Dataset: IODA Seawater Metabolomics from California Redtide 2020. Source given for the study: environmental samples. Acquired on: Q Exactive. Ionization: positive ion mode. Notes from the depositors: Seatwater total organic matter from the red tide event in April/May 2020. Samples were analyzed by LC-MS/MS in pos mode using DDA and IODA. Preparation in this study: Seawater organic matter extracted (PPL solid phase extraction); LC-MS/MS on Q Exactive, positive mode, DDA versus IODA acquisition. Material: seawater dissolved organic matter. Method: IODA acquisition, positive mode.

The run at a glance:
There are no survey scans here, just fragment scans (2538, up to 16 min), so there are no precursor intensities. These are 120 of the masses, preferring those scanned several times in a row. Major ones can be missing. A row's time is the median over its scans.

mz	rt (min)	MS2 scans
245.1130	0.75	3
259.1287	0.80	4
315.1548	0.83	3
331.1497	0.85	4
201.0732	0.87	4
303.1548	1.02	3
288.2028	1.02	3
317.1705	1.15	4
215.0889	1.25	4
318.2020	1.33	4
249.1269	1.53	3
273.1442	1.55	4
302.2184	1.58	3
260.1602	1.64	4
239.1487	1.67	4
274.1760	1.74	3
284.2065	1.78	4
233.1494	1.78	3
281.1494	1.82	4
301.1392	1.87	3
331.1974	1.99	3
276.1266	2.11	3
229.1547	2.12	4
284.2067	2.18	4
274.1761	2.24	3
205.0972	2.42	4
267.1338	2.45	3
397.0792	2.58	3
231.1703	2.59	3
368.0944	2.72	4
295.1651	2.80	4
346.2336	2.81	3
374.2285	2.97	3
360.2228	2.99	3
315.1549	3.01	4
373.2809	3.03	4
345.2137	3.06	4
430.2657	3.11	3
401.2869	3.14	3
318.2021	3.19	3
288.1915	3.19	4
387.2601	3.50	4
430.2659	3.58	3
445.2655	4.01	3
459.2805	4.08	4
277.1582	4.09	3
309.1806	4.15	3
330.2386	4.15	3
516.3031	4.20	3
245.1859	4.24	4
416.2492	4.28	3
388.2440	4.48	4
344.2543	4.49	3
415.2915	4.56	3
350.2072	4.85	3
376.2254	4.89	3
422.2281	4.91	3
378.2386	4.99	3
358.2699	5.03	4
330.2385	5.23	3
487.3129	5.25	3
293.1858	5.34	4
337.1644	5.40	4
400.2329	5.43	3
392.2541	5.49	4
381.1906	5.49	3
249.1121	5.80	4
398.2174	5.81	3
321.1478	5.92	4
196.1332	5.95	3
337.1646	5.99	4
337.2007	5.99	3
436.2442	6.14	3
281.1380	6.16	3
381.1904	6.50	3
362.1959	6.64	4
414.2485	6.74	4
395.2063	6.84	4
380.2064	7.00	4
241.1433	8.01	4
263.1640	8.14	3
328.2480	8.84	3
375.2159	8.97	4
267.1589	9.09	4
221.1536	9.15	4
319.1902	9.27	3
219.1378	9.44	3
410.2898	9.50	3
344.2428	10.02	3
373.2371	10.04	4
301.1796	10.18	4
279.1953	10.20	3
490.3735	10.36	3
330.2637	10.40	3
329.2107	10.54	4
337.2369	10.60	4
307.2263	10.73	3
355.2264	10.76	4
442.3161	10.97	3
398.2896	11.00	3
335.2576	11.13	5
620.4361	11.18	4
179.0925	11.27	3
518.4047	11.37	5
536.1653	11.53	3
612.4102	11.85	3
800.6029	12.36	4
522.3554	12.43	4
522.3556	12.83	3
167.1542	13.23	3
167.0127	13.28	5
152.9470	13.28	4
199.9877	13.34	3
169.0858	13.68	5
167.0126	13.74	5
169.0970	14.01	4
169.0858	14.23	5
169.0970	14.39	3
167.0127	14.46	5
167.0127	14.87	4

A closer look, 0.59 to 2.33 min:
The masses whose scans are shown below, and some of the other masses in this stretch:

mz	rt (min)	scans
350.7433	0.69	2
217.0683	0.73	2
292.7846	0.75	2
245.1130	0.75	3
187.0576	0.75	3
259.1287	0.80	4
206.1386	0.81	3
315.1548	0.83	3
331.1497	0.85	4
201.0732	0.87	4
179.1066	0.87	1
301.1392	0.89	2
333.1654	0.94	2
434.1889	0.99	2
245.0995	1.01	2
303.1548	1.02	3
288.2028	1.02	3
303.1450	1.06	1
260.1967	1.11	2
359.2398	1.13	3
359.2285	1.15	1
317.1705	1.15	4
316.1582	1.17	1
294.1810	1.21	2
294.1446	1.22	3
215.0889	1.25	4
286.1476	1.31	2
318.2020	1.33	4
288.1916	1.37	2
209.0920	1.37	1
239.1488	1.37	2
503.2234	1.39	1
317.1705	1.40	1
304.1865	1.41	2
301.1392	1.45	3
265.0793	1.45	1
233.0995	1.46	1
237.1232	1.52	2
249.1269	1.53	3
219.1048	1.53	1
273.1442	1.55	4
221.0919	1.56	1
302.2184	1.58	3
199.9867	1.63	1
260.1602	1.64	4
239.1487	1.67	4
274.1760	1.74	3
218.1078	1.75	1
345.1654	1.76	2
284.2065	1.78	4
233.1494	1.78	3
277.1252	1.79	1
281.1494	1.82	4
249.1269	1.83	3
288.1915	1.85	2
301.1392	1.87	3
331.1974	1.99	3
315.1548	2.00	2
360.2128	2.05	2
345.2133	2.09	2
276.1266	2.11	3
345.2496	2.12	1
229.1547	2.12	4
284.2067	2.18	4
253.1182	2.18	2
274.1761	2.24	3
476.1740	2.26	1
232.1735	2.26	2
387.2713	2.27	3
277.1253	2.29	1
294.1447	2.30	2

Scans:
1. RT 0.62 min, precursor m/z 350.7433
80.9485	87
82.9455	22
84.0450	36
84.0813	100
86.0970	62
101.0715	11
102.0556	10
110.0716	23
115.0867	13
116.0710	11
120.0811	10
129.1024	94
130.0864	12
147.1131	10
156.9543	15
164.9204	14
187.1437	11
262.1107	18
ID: Reads as inorganic or metal-containing ion. A better scan would help confirm this.

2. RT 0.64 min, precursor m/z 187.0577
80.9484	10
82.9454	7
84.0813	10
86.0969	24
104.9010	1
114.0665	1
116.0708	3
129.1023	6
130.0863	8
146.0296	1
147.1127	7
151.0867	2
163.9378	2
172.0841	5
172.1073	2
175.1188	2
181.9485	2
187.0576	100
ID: No formula scored well. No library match.

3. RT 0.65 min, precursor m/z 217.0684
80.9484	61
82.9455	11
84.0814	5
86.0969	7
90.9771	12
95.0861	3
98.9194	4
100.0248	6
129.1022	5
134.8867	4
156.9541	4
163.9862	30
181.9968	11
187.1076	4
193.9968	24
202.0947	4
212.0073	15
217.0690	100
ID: No formula scored well. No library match.

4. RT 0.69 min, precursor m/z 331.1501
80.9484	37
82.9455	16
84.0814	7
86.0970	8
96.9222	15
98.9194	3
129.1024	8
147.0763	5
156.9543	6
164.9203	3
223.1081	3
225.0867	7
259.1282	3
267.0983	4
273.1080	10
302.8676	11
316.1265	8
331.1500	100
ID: C14H23N2O7+; most likely C14H22N2O7 as [M+H]+. No structure assigned.

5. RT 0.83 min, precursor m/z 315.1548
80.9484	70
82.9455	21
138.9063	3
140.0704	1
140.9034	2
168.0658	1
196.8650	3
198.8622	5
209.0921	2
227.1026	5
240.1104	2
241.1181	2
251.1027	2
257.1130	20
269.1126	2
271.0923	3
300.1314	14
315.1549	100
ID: Ion formula C14H23N2O6+; adduct and structure open. A better scan would help confirm this.

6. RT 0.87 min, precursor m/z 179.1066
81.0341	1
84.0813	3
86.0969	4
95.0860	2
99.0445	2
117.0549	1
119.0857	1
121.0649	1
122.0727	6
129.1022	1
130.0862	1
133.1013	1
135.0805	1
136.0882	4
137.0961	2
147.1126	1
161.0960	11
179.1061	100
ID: Losses from the precursor: H2O to 161.0960, C2H2O to 137.0961. By mass alone: 161.0960 C11H13O+, 137.0961 C9H13O+, 121.0649 C8H9O+, 119.0857 C9H11+, 99.0445 C5H7O2+, 95.0860 C7H11+, 86.0969 C5H12N+, 84.0813 C5H10N+, 81.0341 C5H5O+. No formula scored well. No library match.

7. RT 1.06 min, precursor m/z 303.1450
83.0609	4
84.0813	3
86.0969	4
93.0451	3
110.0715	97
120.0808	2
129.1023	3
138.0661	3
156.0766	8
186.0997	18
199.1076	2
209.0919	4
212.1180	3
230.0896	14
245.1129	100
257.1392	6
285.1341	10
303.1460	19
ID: C15H19N4O3+; most likely C15H18N4O3 as [M+H]+. No structure assigned. Likely class: Carboxylic acids and derivatives.
Fragment ions: 303.1460: C15H19N4O3+ (precursor); 285.1341: C15H17N4O2+ loss of H2O; 257.1392: C14H17N4O+ loss of CH2O2; 209.0919: C10H13N2O3+ loss of C5H6N2; 156.0766: C6H10N3O2+; 110.0715: C5H8N3+; 83.0609: C4H7N2+
Structure candidates for C15H18N4O3 [M+H]+, most likely first: Histidinyl-Phenylalanine, NC(Cc1cnc[nH]1)C(=O)NC(Cc1ccccc1)C(=O)O, p=34%; Phe-his, NC(Cc1ccccc1)C(=O)NC(Cc1cnc[nH]1)C(=O)O, p=4%; other, p=62%

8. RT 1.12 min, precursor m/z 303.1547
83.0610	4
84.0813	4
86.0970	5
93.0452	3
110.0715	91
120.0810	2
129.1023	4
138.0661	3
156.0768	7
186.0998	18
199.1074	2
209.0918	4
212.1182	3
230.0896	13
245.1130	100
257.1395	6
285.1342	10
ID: Tentative composition C13H23N2O6+.
Fragment ions: 245.1130: C10H17N2O5+ loss of C3H6O; 230.0896: C9H14N2O5+•; 209.0918: C10H13N2O3+; 86.0970: C5H12N+; 83.0610: C4H7N2+
Structure candidates for C13H22N2O6 [M+H]+, most likely first: Palythinol, COC1=C(NCC(=O)O)CC(O)(CO)CC1=NC(C)CO, p=45%; other, p=55%

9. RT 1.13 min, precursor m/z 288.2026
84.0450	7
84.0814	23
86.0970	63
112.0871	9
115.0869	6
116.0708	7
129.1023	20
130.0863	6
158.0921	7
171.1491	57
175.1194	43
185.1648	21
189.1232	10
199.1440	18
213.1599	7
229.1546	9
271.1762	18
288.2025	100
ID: C12H26N5O3+; most likely C12H25N5O3 as [M+H]+. No structure assigned. Likely class: Carboxylic acids and derivatives.
Fragment ions: 288.2025: C12H26N5O3+ (precursor); 271.1762: C12H23N4O3+ loss of NH3; 229.1546: C11H21N2O3+ loss of CH5N3; 213.1599: C11H21N2O2+ loss of CH5N3O; 199.1440: C10H19N2O2+ loss of C2H7N3O; 189.1232: C8H17N2O3+ loss of C4H9N3; 185.1648: C10H21N2O+; 175.1194: C6H15N4O2+; 171.1491: C9H19N2O+; 158.0921: C6H12N3O2+; 130.0863: C6H12NO2+; 129.1023: C6H13N2O+; 116.0708: C5H10NO2+; 115.0869: C5H11N2O+; 112.0871: C5H10N3+; 86.0970: C5H12N+; 84.0814: C5H10N+; 84.0450: C4H6NO+
Structure candidates for C12H25N5O3 [M+H]+, most likely first: LR dipeptide, CC(C)CC(N)C(=O)NC(CCCN=C(N)N)C(=O)O, p=24%; isoleucylarginine, CCC(C)C(N)C(=O)NC(CCCN=C(N)N)C(=O)O, p=13%; other, p=63%

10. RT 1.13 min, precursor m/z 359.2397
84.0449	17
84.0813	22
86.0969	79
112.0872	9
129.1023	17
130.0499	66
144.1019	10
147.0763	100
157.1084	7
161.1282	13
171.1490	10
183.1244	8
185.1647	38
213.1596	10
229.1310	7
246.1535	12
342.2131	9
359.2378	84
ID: By mass alone: 171.1490 C9H19N2O+, 161.1282 C7H17N2O2+, 157.1084 C6H13N4O+, 144.1019 C7H14NO2+, 130.0499 C5H8NO3+, 129.1023 C6H13N2O+, 112.0872 C5H10N3+, 86.0969 C5H12N+, 84.0813 C5H10N+, 84.0449 C4H6NO+. No formula scored well. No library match.

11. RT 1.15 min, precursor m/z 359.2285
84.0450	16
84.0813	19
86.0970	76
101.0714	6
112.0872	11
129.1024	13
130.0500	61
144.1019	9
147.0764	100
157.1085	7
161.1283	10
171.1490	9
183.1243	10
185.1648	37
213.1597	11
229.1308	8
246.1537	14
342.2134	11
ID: By mass alone: 171.1490 C9H19N2O+, 161.1283 C7H17N2O2+, 157.1085 C6H13N4O+, 144.1019 C7H14NO2+, 130.0500 C5H8NO3+, 129.1024 C6H13N2O+, 112.0872 C5H10N3+, 101.0714 C4H9N2O+, 86.0970 C5H12N+, 84.0813 C5H10N+, 84.0450 C4H6NO+. No formula scored well. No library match.

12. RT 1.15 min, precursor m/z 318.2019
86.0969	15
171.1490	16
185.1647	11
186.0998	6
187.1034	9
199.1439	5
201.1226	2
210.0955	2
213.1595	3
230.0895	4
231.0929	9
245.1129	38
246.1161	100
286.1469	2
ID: C14H28N3O5+; most likely C14H27N3O5 as [M+H]+. No structure assigned.

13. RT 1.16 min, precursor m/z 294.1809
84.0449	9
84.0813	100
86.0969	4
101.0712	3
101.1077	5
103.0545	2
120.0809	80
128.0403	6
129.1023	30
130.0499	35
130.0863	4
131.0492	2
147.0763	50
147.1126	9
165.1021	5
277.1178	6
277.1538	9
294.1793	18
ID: Tentatively phenylalanyllysine, NCCCCC(NC(=O)C(N)Cc1ccccc1)C(=O)O or a related isomer (C15H23N3O3, [M+H]+). Likely class: Carboxylic acids and derivatives.
Fragment ions: 294.1793: C15H24N3O3+ (precursor); 165.1021: C9H13N2O+; 147.1126: C6H15N2O2+; 130.0863: C6H12NO2+; 130.0499: C5H8NO3+; 129.1023: C6H13N2O+; 120.0809: C8H10N+; 101.1077: C5H13N2+; 86.0969: C5H12N+; 84.0813: C5H10N+; 84.0449: C4H6NO+
Structure candidates for C15H23N3O3 [M+H]+, most likely first: phenylalanyllysine, NCCCCC(NC(=O)C(N)Cc1ccccc1)C(=O)O, p=39%; Lysylphenylalanine, NCCCCC(N)C(=O)NC(Cc1ccccc1)C(=O)O, p=25%; NC(CCCCNC(=O)C(N)Cc1ccccc1)C(=O)O, p=3%; other, p=33%

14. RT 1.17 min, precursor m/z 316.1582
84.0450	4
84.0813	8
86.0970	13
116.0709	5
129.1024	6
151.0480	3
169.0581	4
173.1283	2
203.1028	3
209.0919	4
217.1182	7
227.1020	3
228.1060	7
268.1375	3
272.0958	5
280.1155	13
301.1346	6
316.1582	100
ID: By mass alone: 129.1024 C6H13N2O+, 116.0709 C5H10NO2+, 86.0970 C5H12N+, 84.0813 C5H10N+. No formula scored well. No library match.

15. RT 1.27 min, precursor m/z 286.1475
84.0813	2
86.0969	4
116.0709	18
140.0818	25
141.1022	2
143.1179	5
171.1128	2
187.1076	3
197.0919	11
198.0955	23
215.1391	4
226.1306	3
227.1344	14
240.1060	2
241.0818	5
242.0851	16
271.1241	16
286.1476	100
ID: Ion formula C13H21N2O5+; adduct and structure open. The selected precursor is its M+1 isotope peak.

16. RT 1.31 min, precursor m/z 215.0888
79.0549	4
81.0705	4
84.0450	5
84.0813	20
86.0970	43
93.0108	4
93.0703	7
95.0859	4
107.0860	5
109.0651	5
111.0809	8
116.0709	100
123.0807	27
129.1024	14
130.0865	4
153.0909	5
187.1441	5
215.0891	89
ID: No formula scored well. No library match.

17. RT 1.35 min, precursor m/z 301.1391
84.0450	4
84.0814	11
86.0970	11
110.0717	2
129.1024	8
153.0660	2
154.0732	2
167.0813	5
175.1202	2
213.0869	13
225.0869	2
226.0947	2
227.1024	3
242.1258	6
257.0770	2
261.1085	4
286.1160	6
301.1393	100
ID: Tentative composition C13H21N2O6+.
Fragment ions: 301.1393: C13H21N2O6+ (precursor); 286.1160: C12H18N2O6+•; 261.1085: C10H17N2O6+ loss of C3H4; 257.0770: C10H13N2O6+ loss of C3H8; 242.1258: C11H18N2O4+•; 227.1024: C10H15N2O4+ loss of C3H6O2; 226.0947: C10H14N2O4+•; 225.0869: C10H13N2O4+ loss of C3H8O2; 213.0869: C9H13N2O4+ loss of C4H8O2; 167.0813: C8H11N2O2+; 154.0732: C7H10N2O2+•; 153.0660: C7H9N2O2+; 129.1024: C6H13N2O+; 86.0970: C5H12N+; 84.0814: C5H10N+; 84.0450: C4H6NO+

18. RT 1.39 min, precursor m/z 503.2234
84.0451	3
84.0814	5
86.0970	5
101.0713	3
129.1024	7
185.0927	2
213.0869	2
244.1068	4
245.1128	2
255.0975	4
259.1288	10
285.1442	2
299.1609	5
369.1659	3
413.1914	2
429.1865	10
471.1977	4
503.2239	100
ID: Losses from the precursor: CH4O to 471.1977. Tentative formulas, best first: C22H35N2O11+ 0.76. Under C22H35N2O11+: peaks explained: 471.1977 C21H31N2O10+, 429.1865 C19H29N2O9+, 413.1914 C19H29N2O8+, 369.1659 C17H25N2O7+, 299.1609 C14H23N2O5+, 285.1442 C13H21N2O5+, 259.1288 C11H19N2O5+, 255.0975 C11H15N2O5+, 213.0869 C9H13N2O4+, 185.0927 C8H13N2O3+, 129.1024 C6H13N2O+, 101.0713 C4H9N2O+, 86.0970 C5H12N+, 84.0814 C5H10N+, 84.0451 C4H6NO+. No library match.

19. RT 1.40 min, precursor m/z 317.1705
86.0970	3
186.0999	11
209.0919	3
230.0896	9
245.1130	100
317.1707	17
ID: C14H25N2O6+; most likely C14H24N2O6 as [M+H]+. No structure assigned. Likely class: Carboxylic acids and derivatives.
Fragment ions: 317.1707: C14H25N2O6+ (precursor); 245.1130: C10H17N2O5+ loss of C4H8O

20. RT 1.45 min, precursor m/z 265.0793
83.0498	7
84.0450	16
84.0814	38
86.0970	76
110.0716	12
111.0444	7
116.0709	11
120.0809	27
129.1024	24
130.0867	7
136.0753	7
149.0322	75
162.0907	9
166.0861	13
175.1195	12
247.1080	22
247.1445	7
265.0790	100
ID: Tentative composition C10H14N2NaO5+. This spectrum alone may not be enough to confirm it.
Fragment ions: 265.0790: C10H14N2NaO5+ (precursor); 166.0861: C9H12NO2+ loss of CH2NNaO3; 149.0322: C5H6N2NaO2+; 136.0753: C8H10NO+; 130.0867: C6H12NO2+; 129.1024: C6H13N2O+; 120.0809: C8H10N+; 116.0709: C5H10NO2+; 111.0444: C6H7O2+; 86.0970: C5H12N+; 84.0814: C5H10N+; 84.0450: C4H6NO+; 83.0498: C5H7O+
Structure candidates for C10H14N2O5 [M+Na]+, most likely first: Thymidine, Cc1cn(C2CC(O)C(CO)O2)c(=O)[nH]c1=O, p=48%; other, p=52%

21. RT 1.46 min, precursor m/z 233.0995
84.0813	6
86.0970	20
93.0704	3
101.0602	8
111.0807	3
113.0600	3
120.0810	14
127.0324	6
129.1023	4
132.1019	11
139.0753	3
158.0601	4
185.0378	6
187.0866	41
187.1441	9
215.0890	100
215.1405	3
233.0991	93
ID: Losses from the precursor: H2O to 215.0890. By mass alone: 86.0970 C5H12N+, 84.0813 C5H10N+. No formula scored well. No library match.

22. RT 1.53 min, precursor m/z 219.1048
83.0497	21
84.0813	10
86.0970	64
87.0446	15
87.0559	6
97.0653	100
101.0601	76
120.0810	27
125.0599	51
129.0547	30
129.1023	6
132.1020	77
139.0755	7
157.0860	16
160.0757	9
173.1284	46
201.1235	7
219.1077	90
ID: By mass alone: 173.1284 C8H17N2O2+, 157.0860 C8H13O3+, 129.0547 C6H9O3+, 101.0601 C5H9O2+, 97.0653 C6H9O+, 87.0446 C4H7O2+, 83.0497 C5H7O+. No formula scored well. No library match.

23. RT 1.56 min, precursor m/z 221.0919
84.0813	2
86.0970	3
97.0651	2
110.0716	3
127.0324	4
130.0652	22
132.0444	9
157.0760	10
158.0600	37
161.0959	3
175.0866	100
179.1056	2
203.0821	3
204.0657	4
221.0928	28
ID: [M+H]+ of C11H12N2O3; best candidate, uncertain: Oxindolylalanine, NC(CC1C(=O)Nc2ccccc21)C(=O)O. Likely class: Indoles and derivatives.
Fragment ions: 221.0928: C11H13N2O3+ (precursor); 204.0657: C11H10NO3+ loss of NH3; 175.0866: C10H11N2O+ loss of CH2O2; 158.0600: C10H8NO+ loss of CH5NO2; 157.0760: C10H9N2+ loss of CH2O2 + H2O; 132.0444: C8H6NO+ loss of C3H7NO2; 130.0652: C9H8N+ loss of C2H5NO3
Structure candidates for C11H12N2O3 [M+H]+, most likely first: Oxindolylalanine, NC(CC1C(=O)Nc2ccccc21)C(=O)O, p=64%; O=C(O)C1CC2c3ccccc3NOC2N1, p=4%; 2-(3-amino-2-oxo-3,4-dihydro-1H-quinolin-4-yl)acetic acid, NC1C(=O)Nc2ccccc2C1CC(=O)O, p=4%; O=C(O)C1CC2(O)c3ccccc3NC2N1, p=3%; other, p=25%

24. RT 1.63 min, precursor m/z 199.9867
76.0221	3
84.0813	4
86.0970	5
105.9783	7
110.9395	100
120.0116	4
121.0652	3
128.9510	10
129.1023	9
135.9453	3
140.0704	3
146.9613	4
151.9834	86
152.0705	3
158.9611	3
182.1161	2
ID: Losses from the precursor: CH4S to 151.9834. No formula scored well. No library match.

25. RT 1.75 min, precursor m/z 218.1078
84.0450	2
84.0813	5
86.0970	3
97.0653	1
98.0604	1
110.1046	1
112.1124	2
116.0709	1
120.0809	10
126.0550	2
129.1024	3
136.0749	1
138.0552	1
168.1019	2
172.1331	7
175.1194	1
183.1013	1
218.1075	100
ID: By mass alone: 172.1331 C9H18NO2+, 129.1024 C6H13N2O+, 112.1124 C7H14N+, 98.0604 C5H8NO+, 97.0653 C6H9O+, 84.0813 C5H10N+, 84.0450 C4H6NO+. No formula scored well. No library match.

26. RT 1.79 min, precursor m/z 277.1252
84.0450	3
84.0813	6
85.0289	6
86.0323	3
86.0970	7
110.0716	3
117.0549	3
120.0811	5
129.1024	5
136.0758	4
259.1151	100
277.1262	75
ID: Losses from the precursor: H2O to 259.1151. By mass alone: 85.0289 C4H5O2+. Tentative formulas, best first: C16H21O2S+ 0.33. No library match.

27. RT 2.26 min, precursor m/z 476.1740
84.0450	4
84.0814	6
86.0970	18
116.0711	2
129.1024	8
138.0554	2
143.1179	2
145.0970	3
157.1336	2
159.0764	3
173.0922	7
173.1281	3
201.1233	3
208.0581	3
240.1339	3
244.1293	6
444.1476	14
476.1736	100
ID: Tentative composition C18H31NNaO12+.
Fragment ions: 476.1736: C18H31NNaO12+ (precursor); 444.1476: C17H27NNaO11+ loss of CH4O; 208.0581: C8H11NNaO4+; 138.0554: C7H8NO2+; 116.0711: C5H10NO2+; 86.0970: C5H12N+; 84.0814: C5H10N+; 84.0450: C4H6NO+

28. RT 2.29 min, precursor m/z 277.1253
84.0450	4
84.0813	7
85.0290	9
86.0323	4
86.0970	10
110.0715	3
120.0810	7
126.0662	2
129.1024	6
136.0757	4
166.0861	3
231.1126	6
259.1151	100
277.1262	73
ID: Losses from the precursor: H2O to 259.1151. By mass alone: 129.1024 C6H13N2O+, 120.0810 C8H10N+, 85.0290 C4H5O2+. Tentative formulas, best first: C8H17N6O5+ 0.16. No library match.

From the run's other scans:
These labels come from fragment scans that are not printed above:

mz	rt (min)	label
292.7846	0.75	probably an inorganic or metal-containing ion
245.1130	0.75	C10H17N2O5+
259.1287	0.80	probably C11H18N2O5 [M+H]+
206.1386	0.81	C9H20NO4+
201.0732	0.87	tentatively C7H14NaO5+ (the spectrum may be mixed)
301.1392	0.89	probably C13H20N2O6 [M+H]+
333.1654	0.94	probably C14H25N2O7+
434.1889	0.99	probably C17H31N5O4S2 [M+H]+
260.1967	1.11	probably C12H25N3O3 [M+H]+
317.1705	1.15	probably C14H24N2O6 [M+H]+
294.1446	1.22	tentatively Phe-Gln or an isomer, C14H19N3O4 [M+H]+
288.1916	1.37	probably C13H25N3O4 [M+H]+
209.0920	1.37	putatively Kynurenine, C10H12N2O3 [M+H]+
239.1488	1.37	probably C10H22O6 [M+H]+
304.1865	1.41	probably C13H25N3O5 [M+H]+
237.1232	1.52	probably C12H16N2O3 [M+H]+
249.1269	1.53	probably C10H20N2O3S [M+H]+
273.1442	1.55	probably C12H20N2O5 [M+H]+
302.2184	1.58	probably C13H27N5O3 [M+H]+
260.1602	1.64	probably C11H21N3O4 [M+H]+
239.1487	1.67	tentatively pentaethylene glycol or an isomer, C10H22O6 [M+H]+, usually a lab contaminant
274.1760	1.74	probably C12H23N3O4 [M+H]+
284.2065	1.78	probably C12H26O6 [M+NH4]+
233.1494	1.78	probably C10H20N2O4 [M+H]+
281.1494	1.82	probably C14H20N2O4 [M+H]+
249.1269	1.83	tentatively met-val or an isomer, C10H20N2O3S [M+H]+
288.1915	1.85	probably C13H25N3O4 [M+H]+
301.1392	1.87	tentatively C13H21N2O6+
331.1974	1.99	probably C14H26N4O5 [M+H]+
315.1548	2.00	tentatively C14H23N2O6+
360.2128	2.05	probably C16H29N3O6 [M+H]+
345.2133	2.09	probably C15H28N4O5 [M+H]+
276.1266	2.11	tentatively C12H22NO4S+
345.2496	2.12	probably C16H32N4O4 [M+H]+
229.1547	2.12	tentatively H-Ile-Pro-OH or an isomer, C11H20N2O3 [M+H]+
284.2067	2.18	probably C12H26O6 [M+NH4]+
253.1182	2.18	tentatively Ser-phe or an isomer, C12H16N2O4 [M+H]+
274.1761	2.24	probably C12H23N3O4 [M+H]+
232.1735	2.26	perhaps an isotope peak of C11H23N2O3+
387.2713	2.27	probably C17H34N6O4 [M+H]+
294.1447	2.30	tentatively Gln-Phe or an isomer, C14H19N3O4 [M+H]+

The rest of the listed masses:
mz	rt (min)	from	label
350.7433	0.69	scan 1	probably an inorganic or metal-containing ion
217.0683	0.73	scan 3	no label
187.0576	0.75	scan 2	no label
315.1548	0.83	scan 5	probably C14H23N2O6+
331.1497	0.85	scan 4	probably C14H22N2O7 [M+H]+
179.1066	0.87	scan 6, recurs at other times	no label (perhaps background, or a peak's tail)
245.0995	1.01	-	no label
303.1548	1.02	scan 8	tentatively C13H23N2O6+
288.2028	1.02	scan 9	probably C12H25N5O3 [M+H]+
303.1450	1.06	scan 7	probably C15H18N4O3 [M+H]+
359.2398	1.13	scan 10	no label
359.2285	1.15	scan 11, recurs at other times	no label (perhaps background, or a peak's tail)
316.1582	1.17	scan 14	no label
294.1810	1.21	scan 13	tentatively phenylalanyllysine or an isomer, C15H23N3O3 [M+H]+
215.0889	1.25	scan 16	no label
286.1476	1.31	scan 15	perhaps an isotope peak of C13H21N2O5+
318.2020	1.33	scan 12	probably C14H27N3O5 [M+H]+
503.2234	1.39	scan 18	no label
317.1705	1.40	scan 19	probably C14H24N2O6 [M+H]+
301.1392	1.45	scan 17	tentatively C13H21N2O6+
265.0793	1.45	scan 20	tentatively C10H14N2NaO5+
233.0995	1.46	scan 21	no label
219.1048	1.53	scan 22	no label
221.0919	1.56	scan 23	tentatively Oxindolylalanine, C11H12N2O3 [M+H]+
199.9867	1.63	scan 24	no label
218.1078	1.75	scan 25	no label
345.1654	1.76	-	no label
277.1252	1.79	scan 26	no label
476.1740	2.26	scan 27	tentatively C18H31NNaO12+
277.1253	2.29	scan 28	no label